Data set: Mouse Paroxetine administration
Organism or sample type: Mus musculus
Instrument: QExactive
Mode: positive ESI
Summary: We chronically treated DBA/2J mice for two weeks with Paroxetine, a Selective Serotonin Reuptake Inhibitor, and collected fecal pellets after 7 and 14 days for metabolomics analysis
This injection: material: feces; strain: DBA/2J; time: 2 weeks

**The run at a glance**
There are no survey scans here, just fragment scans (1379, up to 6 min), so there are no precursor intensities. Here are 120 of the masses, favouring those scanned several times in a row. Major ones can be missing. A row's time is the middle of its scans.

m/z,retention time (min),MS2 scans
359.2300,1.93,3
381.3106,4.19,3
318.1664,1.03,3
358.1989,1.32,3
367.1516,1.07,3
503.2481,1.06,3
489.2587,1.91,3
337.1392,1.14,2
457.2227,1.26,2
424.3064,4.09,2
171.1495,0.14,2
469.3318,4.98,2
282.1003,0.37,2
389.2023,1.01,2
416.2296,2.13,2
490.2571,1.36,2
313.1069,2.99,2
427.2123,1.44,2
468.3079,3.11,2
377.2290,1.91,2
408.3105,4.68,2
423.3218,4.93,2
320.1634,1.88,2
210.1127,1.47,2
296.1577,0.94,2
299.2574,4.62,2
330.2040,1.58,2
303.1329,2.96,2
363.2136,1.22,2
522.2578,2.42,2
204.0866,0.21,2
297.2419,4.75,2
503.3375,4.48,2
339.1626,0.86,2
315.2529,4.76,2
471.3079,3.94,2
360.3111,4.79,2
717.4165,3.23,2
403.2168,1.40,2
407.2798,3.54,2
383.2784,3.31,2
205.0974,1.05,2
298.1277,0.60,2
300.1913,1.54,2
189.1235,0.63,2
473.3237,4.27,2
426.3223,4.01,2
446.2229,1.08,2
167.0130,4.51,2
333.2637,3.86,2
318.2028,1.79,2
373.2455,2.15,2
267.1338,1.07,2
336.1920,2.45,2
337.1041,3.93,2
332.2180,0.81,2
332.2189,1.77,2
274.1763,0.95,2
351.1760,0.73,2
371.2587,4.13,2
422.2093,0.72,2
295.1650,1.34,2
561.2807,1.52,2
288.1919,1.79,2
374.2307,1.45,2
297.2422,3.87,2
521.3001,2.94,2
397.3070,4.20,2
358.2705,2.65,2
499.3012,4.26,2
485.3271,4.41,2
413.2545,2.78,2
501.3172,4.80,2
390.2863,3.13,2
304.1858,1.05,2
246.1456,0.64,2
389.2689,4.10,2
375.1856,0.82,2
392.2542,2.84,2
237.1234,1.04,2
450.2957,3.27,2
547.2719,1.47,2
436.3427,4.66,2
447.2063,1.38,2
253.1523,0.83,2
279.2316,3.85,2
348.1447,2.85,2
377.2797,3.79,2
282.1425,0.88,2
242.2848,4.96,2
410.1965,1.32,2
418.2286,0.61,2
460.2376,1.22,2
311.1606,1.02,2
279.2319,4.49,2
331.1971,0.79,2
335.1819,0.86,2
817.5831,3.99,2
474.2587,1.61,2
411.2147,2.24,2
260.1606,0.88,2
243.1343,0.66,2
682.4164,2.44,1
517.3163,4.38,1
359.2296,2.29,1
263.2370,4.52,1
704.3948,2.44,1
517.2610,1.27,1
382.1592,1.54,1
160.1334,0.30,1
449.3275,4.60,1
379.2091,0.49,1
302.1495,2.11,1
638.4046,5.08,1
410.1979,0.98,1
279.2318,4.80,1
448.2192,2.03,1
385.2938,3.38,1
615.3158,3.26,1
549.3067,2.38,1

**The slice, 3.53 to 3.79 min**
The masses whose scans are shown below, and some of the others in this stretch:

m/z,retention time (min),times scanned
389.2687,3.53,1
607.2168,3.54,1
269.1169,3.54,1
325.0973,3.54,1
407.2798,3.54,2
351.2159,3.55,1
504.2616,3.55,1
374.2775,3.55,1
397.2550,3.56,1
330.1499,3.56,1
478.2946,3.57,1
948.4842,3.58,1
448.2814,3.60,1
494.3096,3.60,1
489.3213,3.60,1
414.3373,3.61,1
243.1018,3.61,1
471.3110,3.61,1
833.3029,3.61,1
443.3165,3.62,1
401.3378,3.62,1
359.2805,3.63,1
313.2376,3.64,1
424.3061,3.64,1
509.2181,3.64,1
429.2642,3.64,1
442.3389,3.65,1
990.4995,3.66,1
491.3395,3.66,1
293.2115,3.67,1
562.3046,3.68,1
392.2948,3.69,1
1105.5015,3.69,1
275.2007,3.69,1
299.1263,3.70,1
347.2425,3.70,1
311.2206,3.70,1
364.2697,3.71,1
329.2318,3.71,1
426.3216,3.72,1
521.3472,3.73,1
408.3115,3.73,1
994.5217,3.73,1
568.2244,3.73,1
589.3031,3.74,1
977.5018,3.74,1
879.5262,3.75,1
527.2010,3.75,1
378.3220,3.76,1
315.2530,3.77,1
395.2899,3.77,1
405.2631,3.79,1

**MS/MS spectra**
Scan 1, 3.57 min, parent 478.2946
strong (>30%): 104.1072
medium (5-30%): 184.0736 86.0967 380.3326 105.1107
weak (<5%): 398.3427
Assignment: Ion C23H45NO7P+, likely [M+H]+ of C23H44NO7P; structure open. Confidence 0.85. Class: Glycerophospholipids.
Annotated peaks: 86.0967 C5H12N+ | 104.1072 C5H14NO+ | 184.0736 C5H15NO4P+

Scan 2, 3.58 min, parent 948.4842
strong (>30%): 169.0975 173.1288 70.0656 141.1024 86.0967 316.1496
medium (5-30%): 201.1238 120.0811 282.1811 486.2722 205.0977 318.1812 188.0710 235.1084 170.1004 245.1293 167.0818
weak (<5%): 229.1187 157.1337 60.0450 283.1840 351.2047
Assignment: Best ion formula, uncertain: C47H66N9O12+. Confidence 0.87.
Annotated peaks: 60.0450 C2H6NO+ | 70.0656 C4H8N+ | 86.0967 C5H12N+ | 141.1024 C7H13N2O+ | 157.1337 C8H17N2O+ | 167.0818 C8H11N2O2+ | 169.0975 C8H13N2O2+ | 173.1288 C8H17N2O2+ | 188.0710 C11H10NO2+ | 201.1238 C9H17N2O3+ | 205.0977 C11H13N2O2+ | 235.1084 C12H15N2O3+ | 245.1293 C14H17N2O2+ | 282.1811 C14H24N3O3+ | 318.1812 C17H24N3O3+

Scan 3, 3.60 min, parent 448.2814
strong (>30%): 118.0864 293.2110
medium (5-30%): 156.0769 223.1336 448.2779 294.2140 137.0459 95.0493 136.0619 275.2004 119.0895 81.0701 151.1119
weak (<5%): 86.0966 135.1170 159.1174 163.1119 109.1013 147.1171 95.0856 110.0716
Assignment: Fragments with one fitting formula: 156.0769 C6H10N3O2+, 118.0864 C5H12NO2+, 95.0493 C6H7O+, 81.0701 C6H9+. Candidate ion formulas, none certain: C24H38N3O5+, score 0.16. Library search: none.

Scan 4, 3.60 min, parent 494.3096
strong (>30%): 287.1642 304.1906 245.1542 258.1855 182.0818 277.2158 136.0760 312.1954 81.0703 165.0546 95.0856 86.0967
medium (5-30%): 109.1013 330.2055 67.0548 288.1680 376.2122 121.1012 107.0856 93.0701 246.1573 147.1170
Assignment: Ion C27H44NO7+, likely [M+H]+ of C27H43NO7; structure open. A better scan would help confirm this. Confidence 0.78.
Annotated peaks: 67.0548 C5H7+ | 81.0703 C6H9+ | 86.0967 C5H12N+ | 93.0701 C7H9+ | 95.0856 C7H11+ | 107.0856 C8H11+ | 109.1013 C8H13+ | 121.1012 C9H13+ | 136.0760 C8H10NO+ | 147.1170 C11H15+ | 165.0546 C9H9O3+ | 182.0818 C9H12NO3+ | 245.1542 C16H21O2+ | 258.1855 C17H24NO+ | 277.2158 C18H29O2+ | 287.1642 C18H23O3+ | 304.1906 C18H26NO3+ (C9H18O4 lost) | 330.2055 C20H28NO3+ (C7H16O4 lost) | 376.2122 C21H30NO5+ (C6H14O2 lost)

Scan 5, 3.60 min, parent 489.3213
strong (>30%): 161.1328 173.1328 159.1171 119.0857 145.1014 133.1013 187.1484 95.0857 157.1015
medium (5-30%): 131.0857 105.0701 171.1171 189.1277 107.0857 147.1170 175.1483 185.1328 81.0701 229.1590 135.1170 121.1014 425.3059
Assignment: Level 3: related to the [M+H]+ ion of ilexgeninA, CC1CCC2(C(=O)O)CCC3(C)C(=CCC4C5(C)CCC(O)C(C)(C(=O)O)C5CCC43C)C2C1(C)O, with -CH2 (-14.0157 Da). Ion C29H45O6+, neutral C29H44O6. The link is tentative.
Annotated peaks: 81.0701 C6H9+ | 95.0857 C7H11+ | 105.0701 C8H9+ | 107.0857 C8H11+ | 119.0857 C9H11+ | 121.1014 C9H13+ | 131.0857 C10H11+ | 133.1013 C10H13+ | 135.1170 C10H15+ | 145.1014 C11H13+ | 147.1170 C11H15+ | 157.1015 C12H13+ | 159.1171 C12H15+ | 161.1328 C12H17+ | 171.1171 C13H15+ | 173.1328 C13H17+ | 175.1483 C13H19+ | 185.1328 C14H17+ | 187.1484 C14H19+ | 425.3059 C28H41O3+ (CH2O2 + H2O lost)

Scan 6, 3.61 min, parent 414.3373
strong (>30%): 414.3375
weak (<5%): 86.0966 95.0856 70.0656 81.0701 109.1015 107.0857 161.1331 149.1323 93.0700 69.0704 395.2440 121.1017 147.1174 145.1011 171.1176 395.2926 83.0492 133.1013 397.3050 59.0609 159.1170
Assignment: Best ion formula, uncertain: C27H44NO2+. Confidence 0.89.
Candidates for C27H43NO2 [M+H]+, with the chance of each: 0.11 Solasodine, CC1CCC2(NC1)OC1CC3C4CC=C5CC(O)CCC5(C)C4CCC3(C)C1C2C | 0.09 Petiline, CC1CCC(C(C)C2CCC3C4CC(=O)C5CC(O)CCC5(C)C4CCC23C)=NC1 | 0.06 CC1=C(CCC(C)CN)OC2CC3C4CC=C5CC(O)CCC5(C)C4CCC3(C)C12 | 0.74 something else
Annotated peaks: 69.0704 C5H9+ | 70.0656 C4H8N+ | 81.0701 C6H9+ | 83.0492 C5H7O+ | 86.0966 C5H12N+ | 93.0700 C7H9+ | 95.0856 C7H11+ | 107.0857 C8H11+ | 109.1015 C8H13+ | 121.1017 C9H13+ | 133.1013 C10H13+ | 145.1011 C11H13+ | 147.1174 C11H15+ | 149.1323 C11H17+ | 159.1170 C12H15+ | 161.1331 C12H17+ | 171.1176 C13H15+ | 414.3375 C27H44NO2+ precursor

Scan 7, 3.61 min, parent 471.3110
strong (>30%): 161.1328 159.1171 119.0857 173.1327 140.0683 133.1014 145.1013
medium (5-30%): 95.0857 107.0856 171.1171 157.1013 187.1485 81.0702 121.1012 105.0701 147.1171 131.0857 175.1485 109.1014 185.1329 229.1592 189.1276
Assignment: Comes out with scan 5, and the two masses fit one molecule, C29H44O6, as [M+H]+ there and [M+H-H2O]+ here. So this ion is probably C29H43O5+.
Annotated peaks: 81.0702 C6H9+ | 95.0857 C7H11+ | 105.0701 C8H9+ | 107.0856 C8H11+ | 109.1014 C8H13+ | 119.0857 C9H11+ | 121.1012 C9H13+ | 131.0857 C10H11+ | 133.1014 C10H13+ | 145.1013 C11H13+ | 147.1171 C11H15+ | 157.1013 C12H13+ | 159.1171 C12H15+ | 161.1328 C12H17+ | 171.1171 C13H15+ | 173.1327 C13H17+ | 175.1485 C13H19+ | 185.1329 C14H17+ | 187.1485 C14H19+ | 189.1276 C13H17O+ | 229.1592 C16H21O+

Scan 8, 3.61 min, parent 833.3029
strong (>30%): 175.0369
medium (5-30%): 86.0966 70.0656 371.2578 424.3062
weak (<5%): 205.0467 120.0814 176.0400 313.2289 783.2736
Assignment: Fragments with one fitting formula: 86.0966 C5H12N+, 70.0656 C4H8N+. Commonly read as 86.0966 (leucine or isoleucine immonium), though other structures fit. Formula: undetermined. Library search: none.

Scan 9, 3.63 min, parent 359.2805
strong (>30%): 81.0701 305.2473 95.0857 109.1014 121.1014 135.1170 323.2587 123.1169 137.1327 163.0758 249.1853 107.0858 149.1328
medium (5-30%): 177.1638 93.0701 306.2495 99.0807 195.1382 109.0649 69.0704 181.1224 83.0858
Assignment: Mass differences fit 2 H2O to 323.2587. Fragments with one fitting formula: 149.1328 C11H17+, 137.1327 C10H17+, 135.1170 C10H15+, 123.1169 C9H15+, 121.1014 C9H13+, 109.1014 C8H13+, 107.0858 C8H11+, 99.0807 C6H11O+, 95.0857 C7H11+, 93.0701 C7H9+, 83.0858 C6H11+, 81.0701 C6H9+, 69.0704 C5H9+. Formula: undetermined. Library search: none.

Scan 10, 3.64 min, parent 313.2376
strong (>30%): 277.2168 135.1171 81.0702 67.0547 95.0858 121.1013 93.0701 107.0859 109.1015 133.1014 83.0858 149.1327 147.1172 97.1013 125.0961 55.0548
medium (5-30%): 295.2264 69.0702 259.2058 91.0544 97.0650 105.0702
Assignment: Composition C18H33O4+; not identified further. Confidence 1.00.
Annotated peaks: 55.0548 C4H7+ | 67.0547 C5H7+ | 69.0702 C5H9+ | 81.0702 C6H9+ | 83.0858 C6H11+ | 91.0544 C7H7+ | 93.0701 C7H9+ | 95.0858 C7H11+ | 97.0650 C6H9O+ | 97.1013 C7H13+ | 105.0702 C8H9+ | 107.0859 C8H11+ | 109.1015 C8H13+ | 121.1013 C9H13+ (C9H20O4 lost) | 125.0961 C8H13O+ (C10H20O3 lost) | 133.1014 C10H13+ | 135.1171 C10H15+ (C8H18O4 lost) | 147.1172 C11H15+ | 149.1327 C11H17+ (C7H16O4 lost) | 259.2058 C18H27O+ (3 H2O lost) | 277.2168 C18H29O2+ (2 H2O lost) | 295.2264 C18H31O3+ (H2O lost)

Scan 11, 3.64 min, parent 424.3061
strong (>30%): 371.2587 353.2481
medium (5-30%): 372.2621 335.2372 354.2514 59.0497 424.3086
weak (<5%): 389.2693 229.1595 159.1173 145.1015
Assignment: [M+NH4]+ of C24H38O5; probably 3-Dehydrocholic acid, CC(CCC(=O)O)C1CCC2C3C(O)CC4CC(=O)CCC4(C)C3CC(O)C12C or a near isomer. Confidence 0.88. Class: Steroids and steroid derivatives.
Candidates for C24H38O5 [M+NH4]+, with the chance of each: 0.29 3-Dehydrocholic acid, CC(CCC(=O)O)C1CCC2C3C(O)CC4CC(=O)CCC4(C)C3CC(O)C12C | 0.71 something else
Annotated peaks: 59.0497 C3H7O+ | 335.2372 C24H31O+ | 353.2481 C24H33O2+ | 371.2587 C24H35O3+ (2 H2O + NH3 lost) | 424.3086 C24H42NO5+ precursor

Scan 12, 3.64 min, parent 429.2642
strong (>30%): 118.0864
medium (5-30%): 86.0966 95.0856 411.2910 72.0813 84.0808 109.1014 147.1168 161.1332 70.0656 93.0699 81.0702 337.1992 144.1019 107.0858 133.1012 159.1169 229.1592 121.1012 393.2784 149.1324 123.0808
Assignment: Fragments with one fitting formula: 161.1332 C12H17+, 159.1169 C12H15+, 149.1324 C11H17+, 147.1168 C11H15+, 133.1012 C10H13+, 123.0808 C8H11O+, 121.1012 C9H13+, 118.0864 C5H12NO2+, 109.1014 C8H13+, 107.0858 C8H11+, 95.0856 C7H11+, 93.0699 C7H9+, 86.0966 C5H12N+, 84.0808 C5H10N+, 81.0702 C6H9+, 72.0813 C4H10N+, 70.0656 C4H8N+. Commonly read as 86.0966 (leucine or isoleucine immonium), 84.0808 (lysine or pipecolate immonium), 70.0656 (proline immonium), though other structures fit. Formula: undetermined. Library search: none.

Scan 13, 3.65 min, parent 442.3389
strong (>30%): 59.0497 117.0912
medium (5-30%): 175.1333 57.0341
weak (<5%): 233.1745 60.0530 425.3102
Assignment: [M+NH4]+ of C21H44O8, probably PPG (7), CC(O)COC(C)COC(C)COC(C)COC(C)COC(C)COC(C)CO. Confidence 0.86. Class: Organooxygen compounds.
Candidates for C21H44O8 [M+NH4]+, with the chance of each: 0.86 PPG (7), CC(O)COC(C)COC(C)COC(C)COC(C)COC(C)COC(C)CO | 0.03 CC(O)COCC(C)OCC(C)OCC(C)OCC(C)OCC(C)OCC(C)O | 0.11 something else
Annotated peaks: 57.0341 C3H5O+ | 59.0497 C3H7O+ | 117.0912 C6H13O2+ | 175.1333 C9H19O3+ | 233.1745 C12H25O4+

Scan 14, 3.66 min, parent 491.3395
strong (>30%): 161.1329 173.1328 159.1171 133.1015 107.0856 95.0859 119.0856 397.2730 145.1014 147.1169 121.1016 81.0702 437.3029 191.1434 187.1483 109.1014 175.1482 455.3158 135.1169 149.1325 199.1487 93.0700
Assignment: Fragments with one fitting formula: 173.1328 C13H17+, 161.1329 C12H17+, 159.1171 C12H15+, 149.1325 C11H17+, 147.1169 C11H15+, 145.1014 C11H13+, 135.1169 C10H15+, 133.1015 C10H13+, 121.1016 C9H13+, 119.0856 C9H11+, 109.1014 C8H13+, 107.0856 C8H11+, 95.0859 C7H11+, 93.0700 C7H9+, 81.0702 C6H9+. Formula: undetermined. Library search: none.

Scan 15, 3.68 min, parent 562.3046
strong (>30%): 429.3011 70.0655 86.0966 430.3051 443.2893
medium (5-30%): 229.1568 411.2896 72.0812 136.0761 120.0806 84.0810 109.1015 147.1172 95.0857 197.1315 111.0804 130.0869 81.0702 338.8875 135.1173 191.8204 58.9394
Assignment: Composition C27H48NO9S+; not identified further. Confidence 0.94. Class: Steroids and steroid derivatives.
Annotated peaks: 81.0702 C6H9+ | 95.0857 C7H11+ | 109.1015 C8H13+ | 111.0804 C7H11O+ | 135.1173 C10H15+ | 147.1172 C11H15+ | 443.2893 C23H41NO7+•

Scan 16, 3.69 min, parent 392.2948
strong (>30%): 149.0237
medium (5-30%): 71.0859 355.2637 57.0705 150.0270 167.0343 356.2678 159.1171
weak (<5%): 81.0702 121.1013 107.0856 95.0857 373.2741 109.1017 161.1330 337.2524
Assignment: Fragments with one fitting formula: 159.1171 C12H15+, 71.0859 C5H11+, 57.0705 C4H9+. Formula: undetermined. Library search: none.

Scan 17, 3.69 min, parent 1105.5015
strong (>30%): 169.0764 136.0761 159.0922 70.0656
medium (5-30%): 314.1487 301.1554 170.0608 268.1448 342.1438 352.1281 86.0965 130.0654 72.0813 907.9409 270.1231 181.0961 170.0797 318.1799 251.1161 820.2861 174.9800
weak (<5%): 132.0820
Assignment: Fragments with one fitting formula: 159.0922 C10H11N2+, 136.0761 C8H10NO+, 130.0654 C9H8N+, 86.0965 C5H12N+, 72.0813 C4H10N+, 70.0656 C4H8N+. Commonly read as 159.0922 (tryptophan immonium), 136.0761 (tyrosine immonium), 70.0656 (proline immonium), though other structures fit. Formula: undetermined. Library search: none.

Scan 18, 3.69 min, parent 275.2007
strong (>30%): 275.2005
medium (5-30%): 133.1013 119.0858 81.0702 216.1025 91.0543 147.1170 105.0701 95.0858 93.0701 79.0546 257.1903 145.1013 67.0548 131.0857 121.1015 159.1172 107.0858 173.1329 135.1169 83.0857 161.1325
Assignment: Formula only (level 4): ion C18H27O2+; adduct uncertain.
Annotated peaks: 67.0548 C5H7+ | 79.0546 C6H7+ (C12H20O2 lost) | 81.0702 C6H9+ (C12H18O2 lost) | 83.0857 C6H11+ (C12H16O2 lost) | 91.0543 C7H7+ (C11H20O2 lost) | 93.0701 C7H9+ (C11H18O2 lost) | 95.0858 C7H11+ (C11H16O2 lost) | 105.0701 C8H9+ (C10H18O2 lost) | 107.0858 C8H11+ (C10H16O2 lost) | 119.0858 C9H11+ (C9H16O2 lost) | 121.1015 C9H13+ (C9H14O2 lost) | 131.0857 C10H11+ (C8H16O2 lost) | 133.1013 C10H13+ (C8H14O2 lost) | 135.1169 C10H15+ (C8H12O2 lost) | 145.1013 C11H13+ (C7H14O2 lost) | 147.1170 C11H15+ (C7H12O2 lost) | 159.1172 C12H15+ (C6H12O2 lost) | 161.1325 C12H17+ (C6H10O2 lost) | 173.1329 C13H17+ (C5H10O2 lost) | 257.1903 C18H25O+ (H2O lost) | 275.2005 C18H27O2+ precursor

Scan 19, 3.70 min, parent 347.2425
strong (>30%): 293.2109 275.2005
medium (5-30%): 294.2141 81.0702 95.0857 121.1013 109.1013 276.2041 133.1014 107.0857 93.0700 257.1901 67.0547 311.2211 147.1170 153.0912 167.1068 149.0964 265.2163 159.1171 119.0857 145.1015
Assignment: Ion C18H35O6+, likely [M+H]+ of C18H34O6; structure open. Confidence 1.00. Class: Fatty Acyls.
Annotated peaks: 67.0547 C5H7+ | 81.0702 C6H9+ | 93.0700 C7H9+ | 95.0857 C7H11+ | 107.0857 C8H11+ | 109.1013 C8H13+ | 119.0857 C9H11+ | 121.1013 C9H13+ | 133.1014 C10H13+ | 145.1015 C11H13+ | 147.1170 C11H15+ | 149.0964 C10H13O+ | 153.0912 C9H13O2+ | 159.1171 C12H15+ | 167.1068 C10H15O2+ | 257.1901 C18H25O+ | 265.2163 C17H29O2+ | 275.2005 C18H27O2+ | 293.2109 C18H29O3+ (3 H2O lost) | 311.2211 C18H31O4+ (2 H2O lost)

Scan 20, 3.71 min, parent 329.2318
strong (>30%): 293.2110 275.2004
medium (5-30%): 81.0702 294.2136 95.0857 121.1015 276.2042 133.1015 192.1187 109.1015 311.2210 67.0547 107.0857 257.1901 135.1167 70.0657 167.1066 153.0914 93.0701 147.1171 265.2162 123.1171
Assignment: Elutes with scan 19, and the two masses fit one molecule, C18H34O6, as [M+H]+ there and [M+H-H2O]+ here. So this ion is probably C18H33O5+.
Annotated peaks: 67.0547 C5H7+ | 81.0702 C6H9+ | 93.0701 C7H9+ | 95.0857 C7H11+ | 107.0857 C8H11+ | 109.1015 C8H13+ | 121.1015 C9H13+ | 123.1171 C9H15+ | 133.1015 C10H13+ | 135.1167 C10H15+ (C8H18O5 lost) | 147.1171 C11H15+ | 153.0914 C9H13O2+ (C9H20O3 lost) | 167.1066 C10H15O2+ (C8H18O3 lost) | 257.1901 C18H25O+ | 265.2162 C17H29O2+ (CH2O2 + H2O lost) | 275.2004 C18H27O2+ (3 H2O lost) | 293.2110 C18H29O3+ (2 H2O lost) | 311.2210 C18H31O4+ (H2O lost)

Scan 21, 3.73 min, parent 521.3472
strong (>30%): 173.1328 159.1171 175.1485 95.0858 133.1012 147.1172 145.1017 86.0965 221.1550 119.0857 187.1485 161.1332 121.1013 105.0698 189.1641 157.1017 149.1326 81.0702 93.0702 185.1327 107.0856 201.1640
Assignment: Fragments with one fitting formula: 173.1328 C13H17+, 161.1332 C12H17+, 159.1171 C12H15+, 157.1017 C12H13+, 149.1326 C11H17+, 147.1172 C11H15+, 145.1017 C11H13+, 133.1012 C10H13+, 121.1013 C9H13+, 119.0857 C9H11+, 107.0856 C8H11+, 105.0698 C8H9+, 95.0858 C7H11+, 93.0702 C7H9+, 86.0965 C5H12N+, 81.0702 C6H9+. Commonly read as 86.0965 (leucine or isoleucine immonium), though other structures fit. Formula: undetermined. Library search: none.

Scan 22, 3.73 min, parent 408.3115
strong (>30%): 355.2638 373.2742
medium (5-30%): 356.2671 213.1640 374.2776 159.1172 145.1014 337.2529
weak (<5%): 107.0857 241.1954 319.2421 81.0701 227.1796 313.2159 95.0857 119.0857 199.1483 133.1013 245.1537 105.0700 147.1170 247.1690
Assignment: [M+NH4]+ of C24H38O4; a weak lead is 7alpha-hydroxy-3-oxo-5beta-cholan-24-oate, CC(CCC(=O)O)C1CCC2C3C(O)CC4CC(=O)CCC4(C)C3CCC12C or something close to it. Confidence 0.69. Class: Steroids and steroid derivatives.
Annotated peaks: 81.0701 C6H9+ | 95.0857 C7H11+ | 107.0857 C8H11+ | 145.1014 C11H13+ | 159.1172 C12H15+ | 213.1640 C16H21+ | 313.2159 C21H29O2+ | 319.2421 C24H31+ | 337.2529 C24H33O+ | 355.2638 C24H35O2+ (2 H2O + NH3 lost) | 373.2742 C24H37O3+ (H2O + NH3 lost)

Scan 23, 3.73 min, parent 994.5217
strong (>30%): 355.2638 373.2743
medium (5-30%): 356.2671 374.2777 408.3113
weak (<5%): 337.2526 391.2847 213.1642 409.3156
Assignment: Composition C48H84NO16S2+; not identified further. Another ion of the same compound would help confirm this. Confidence 0.93.
Annotated peaks: 337.2526 C24H33O+ | 355.2638 C24H35O2+ | 373.2743 C24H37O3+ | 391.2847 C24H39O4+ | 408.3113 C24H42NO4+

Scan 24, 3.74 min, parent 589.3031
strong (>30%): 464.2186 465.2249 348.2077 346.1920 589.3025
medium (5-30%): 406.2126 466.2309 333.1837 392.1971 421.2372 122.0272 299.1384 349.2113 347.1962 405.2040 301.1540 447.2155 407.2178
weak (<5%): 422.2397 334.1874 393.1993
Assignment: Ion C33H41N4O6+, likely [M+H]+ of C33H40N4O6; structure open. Confidence 0.83. Class: Tetrapyrroles and derivatives.
Candidates for C33H40N4O6 [M+H]+, with the chance of each: 0.10 CC=C1C(=CC2=NC(=Cc3[nH]c(CC4NC(=O)C(CC)=C4C)c(C)c3CCC(=O)O)C(CCC(=O)O)=C2C)NC(=O)C1C (in silico) | 0.90 something else
Annotated peaks: 299.1384 C17H19N2O3+ | 301.1540 C17H21N2O3+ | 346.1920 C22H24N3O+ | 348.2077 C22H26N3O+ | 392.1971 C23H26N3O3+ (C10H15NO3 lost) | 405.2040 C21H29N2O6+ (C12H12N2 lost) | 406.2126 C24H28N3O3+ (C9H13NO3 lost) | 464.2186 C26H30N3O5+ (C7H11NO lost) | 465.2249 C26H31N3O5+• | 589.3025 C33H41N4O6+ precursor

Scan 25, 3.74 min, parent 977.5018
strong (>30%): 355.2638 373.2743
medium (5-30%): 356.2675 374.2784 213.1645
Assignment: Composition C48H81O16S2+; not identified further. Confidence 1.00. Class: Steroids and steroid derivatives.
Candidates for C24H40O8S [2M+H]+, with the chance of each: 0.13 Cholic acid 3-sulfate, CC(CCC(=O)O)C1CCC2C3C(O)CC4CC(OS(=O)(=O)O)CCC4(C)C3CC(O)C12C | 0.87 something else
Annotated peaks: 213.1645 C16H21+ | 355.2638 C24H35O2+ | 373.2743 C24H37O3+

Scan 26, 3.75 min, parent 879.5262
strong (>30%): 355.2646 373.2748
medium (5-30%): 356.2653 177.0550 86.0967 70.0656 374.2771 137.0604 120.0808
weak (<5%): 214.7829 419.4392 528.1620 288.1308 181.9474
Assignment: Fragments with one fitting formula: 86.0967 C5H12N+, 70.0656 C4H8N+. Formula: undetermined. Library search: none.

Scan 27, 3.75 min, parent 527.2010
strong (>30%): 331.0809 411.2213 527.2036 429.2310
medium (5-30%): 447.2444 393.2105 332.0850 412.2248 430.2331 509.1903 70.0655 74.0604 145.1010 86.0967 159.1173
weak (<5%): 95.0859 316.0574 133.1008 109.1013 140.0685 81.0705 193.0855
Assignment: Mass differences fit SO3 to 447.2444. Fragments with one fitting formula: 159.1173 C12H15+, 145.1010 C11H13+, 86.0967 C5H12N+, 74.0604 C3H8NO+, 70.0655 C4H8N+. Candidate ion formulas, none certain: C31H31N2O4S+, score 0.13. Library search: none.

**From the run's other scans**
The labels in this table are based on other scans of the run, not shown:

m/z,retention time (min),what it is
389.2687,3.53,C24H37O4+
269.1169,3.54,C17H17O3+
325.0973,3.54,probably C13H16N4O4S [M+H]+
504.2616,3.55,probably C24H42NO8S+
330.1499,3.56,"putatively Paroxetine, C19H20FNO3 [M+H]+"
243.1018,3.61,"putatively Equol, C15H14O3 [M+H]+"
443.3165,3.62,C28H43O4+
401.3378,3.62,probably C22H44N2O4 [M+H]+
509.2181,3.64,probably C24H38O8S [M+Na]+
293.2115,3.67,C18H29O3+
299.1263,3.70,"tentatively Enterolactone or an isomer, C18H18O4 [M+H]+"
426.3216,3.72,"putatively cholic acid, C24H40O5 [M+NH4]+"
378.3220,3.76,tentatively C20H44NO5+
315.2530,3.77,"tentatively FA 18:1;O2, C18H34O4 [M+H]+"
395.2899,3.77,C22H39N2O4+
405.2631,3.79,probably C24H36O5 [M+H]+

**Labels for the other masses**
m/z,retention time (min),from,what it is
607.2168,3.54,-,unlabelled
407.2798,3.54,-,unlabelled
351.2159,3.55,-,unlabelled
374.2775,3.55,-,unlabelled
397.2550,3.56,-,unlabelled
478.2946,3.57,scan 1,probably C23H44NO7P [M+H]+
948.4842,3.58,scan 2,tentatively C47H66N9O12+
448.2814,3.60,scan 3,unlabelled
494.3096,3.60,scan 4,probably C27H43NO7 [M+H]+
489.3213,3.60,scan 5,probably C29H44O6 [M+H]+
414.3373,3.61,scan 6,tentatively C27H44NO2+
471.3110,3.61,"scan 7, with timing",probably [M+H-H2O]+ of the molecule that gives 489.3213 (C29H44O6)
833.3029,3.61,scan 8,unlabelled
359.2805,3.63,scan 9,unlabelled
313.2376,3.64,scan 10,C18H33O4+
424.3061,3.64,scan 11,"likely 3-Dehydrocholic acid or an isomer, C24H38O5 [M+NH4]+"
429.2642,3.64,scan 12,unlabelled
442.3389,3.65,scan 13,"likely PPG (7), C21H44O8 [M+NH4]+, usually a lab contaminant"
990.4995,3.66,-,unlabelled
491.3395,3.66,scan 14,unlabelled
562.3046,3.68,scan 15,C27H48NO9S+
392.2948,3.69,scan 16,unlabelled
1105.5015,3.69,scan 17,unlabelled
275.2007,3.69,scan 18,C18H27O2+
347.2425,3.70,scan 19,probably C18H34O6 [M+H]+
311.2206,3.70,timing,probably [M+H-2H2O]+ of the molecule that gives 347.2425 (C18H34O6)
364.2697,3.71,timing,probably [M+NH4]+ of the molecule that gives 347.2425 (C18H34O6)
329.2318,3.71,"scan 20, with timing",probably [M+H-H2O]+ of the molecule that gives 347.2425 (C18H34O6)
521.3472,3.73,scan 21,unlabelled
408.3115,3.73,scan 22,"tentatively 7alpha-hydroxy-3-oxo-5beta-cholan-24-oate or an isomer, C24H38O4 [M+NH4]+"
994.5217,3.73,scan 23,probably C48H84NO16S2+
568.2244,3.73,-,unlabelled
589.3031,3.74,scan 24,probably C33H40N4O6 [M+H]+
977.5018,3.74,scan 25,C48H81O16S2+
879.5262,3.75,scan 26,unlabelled
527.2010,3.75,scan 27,unlabelled

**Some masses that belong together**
- At 3.60 min, 2 masses probably come from one molecule, C29H44O6: 489.3213 [M+H]+ and 471.3110 [M+H-H2O]+.
- At 3.70 min, 4 masses probably come from one molecule, C18H34O6: 347.2425 [M+H]+, 364.2697 [M+NH4]+, 329.2318 [M+H-H2O]+ and 311.2206 [M+H-2H2O]+.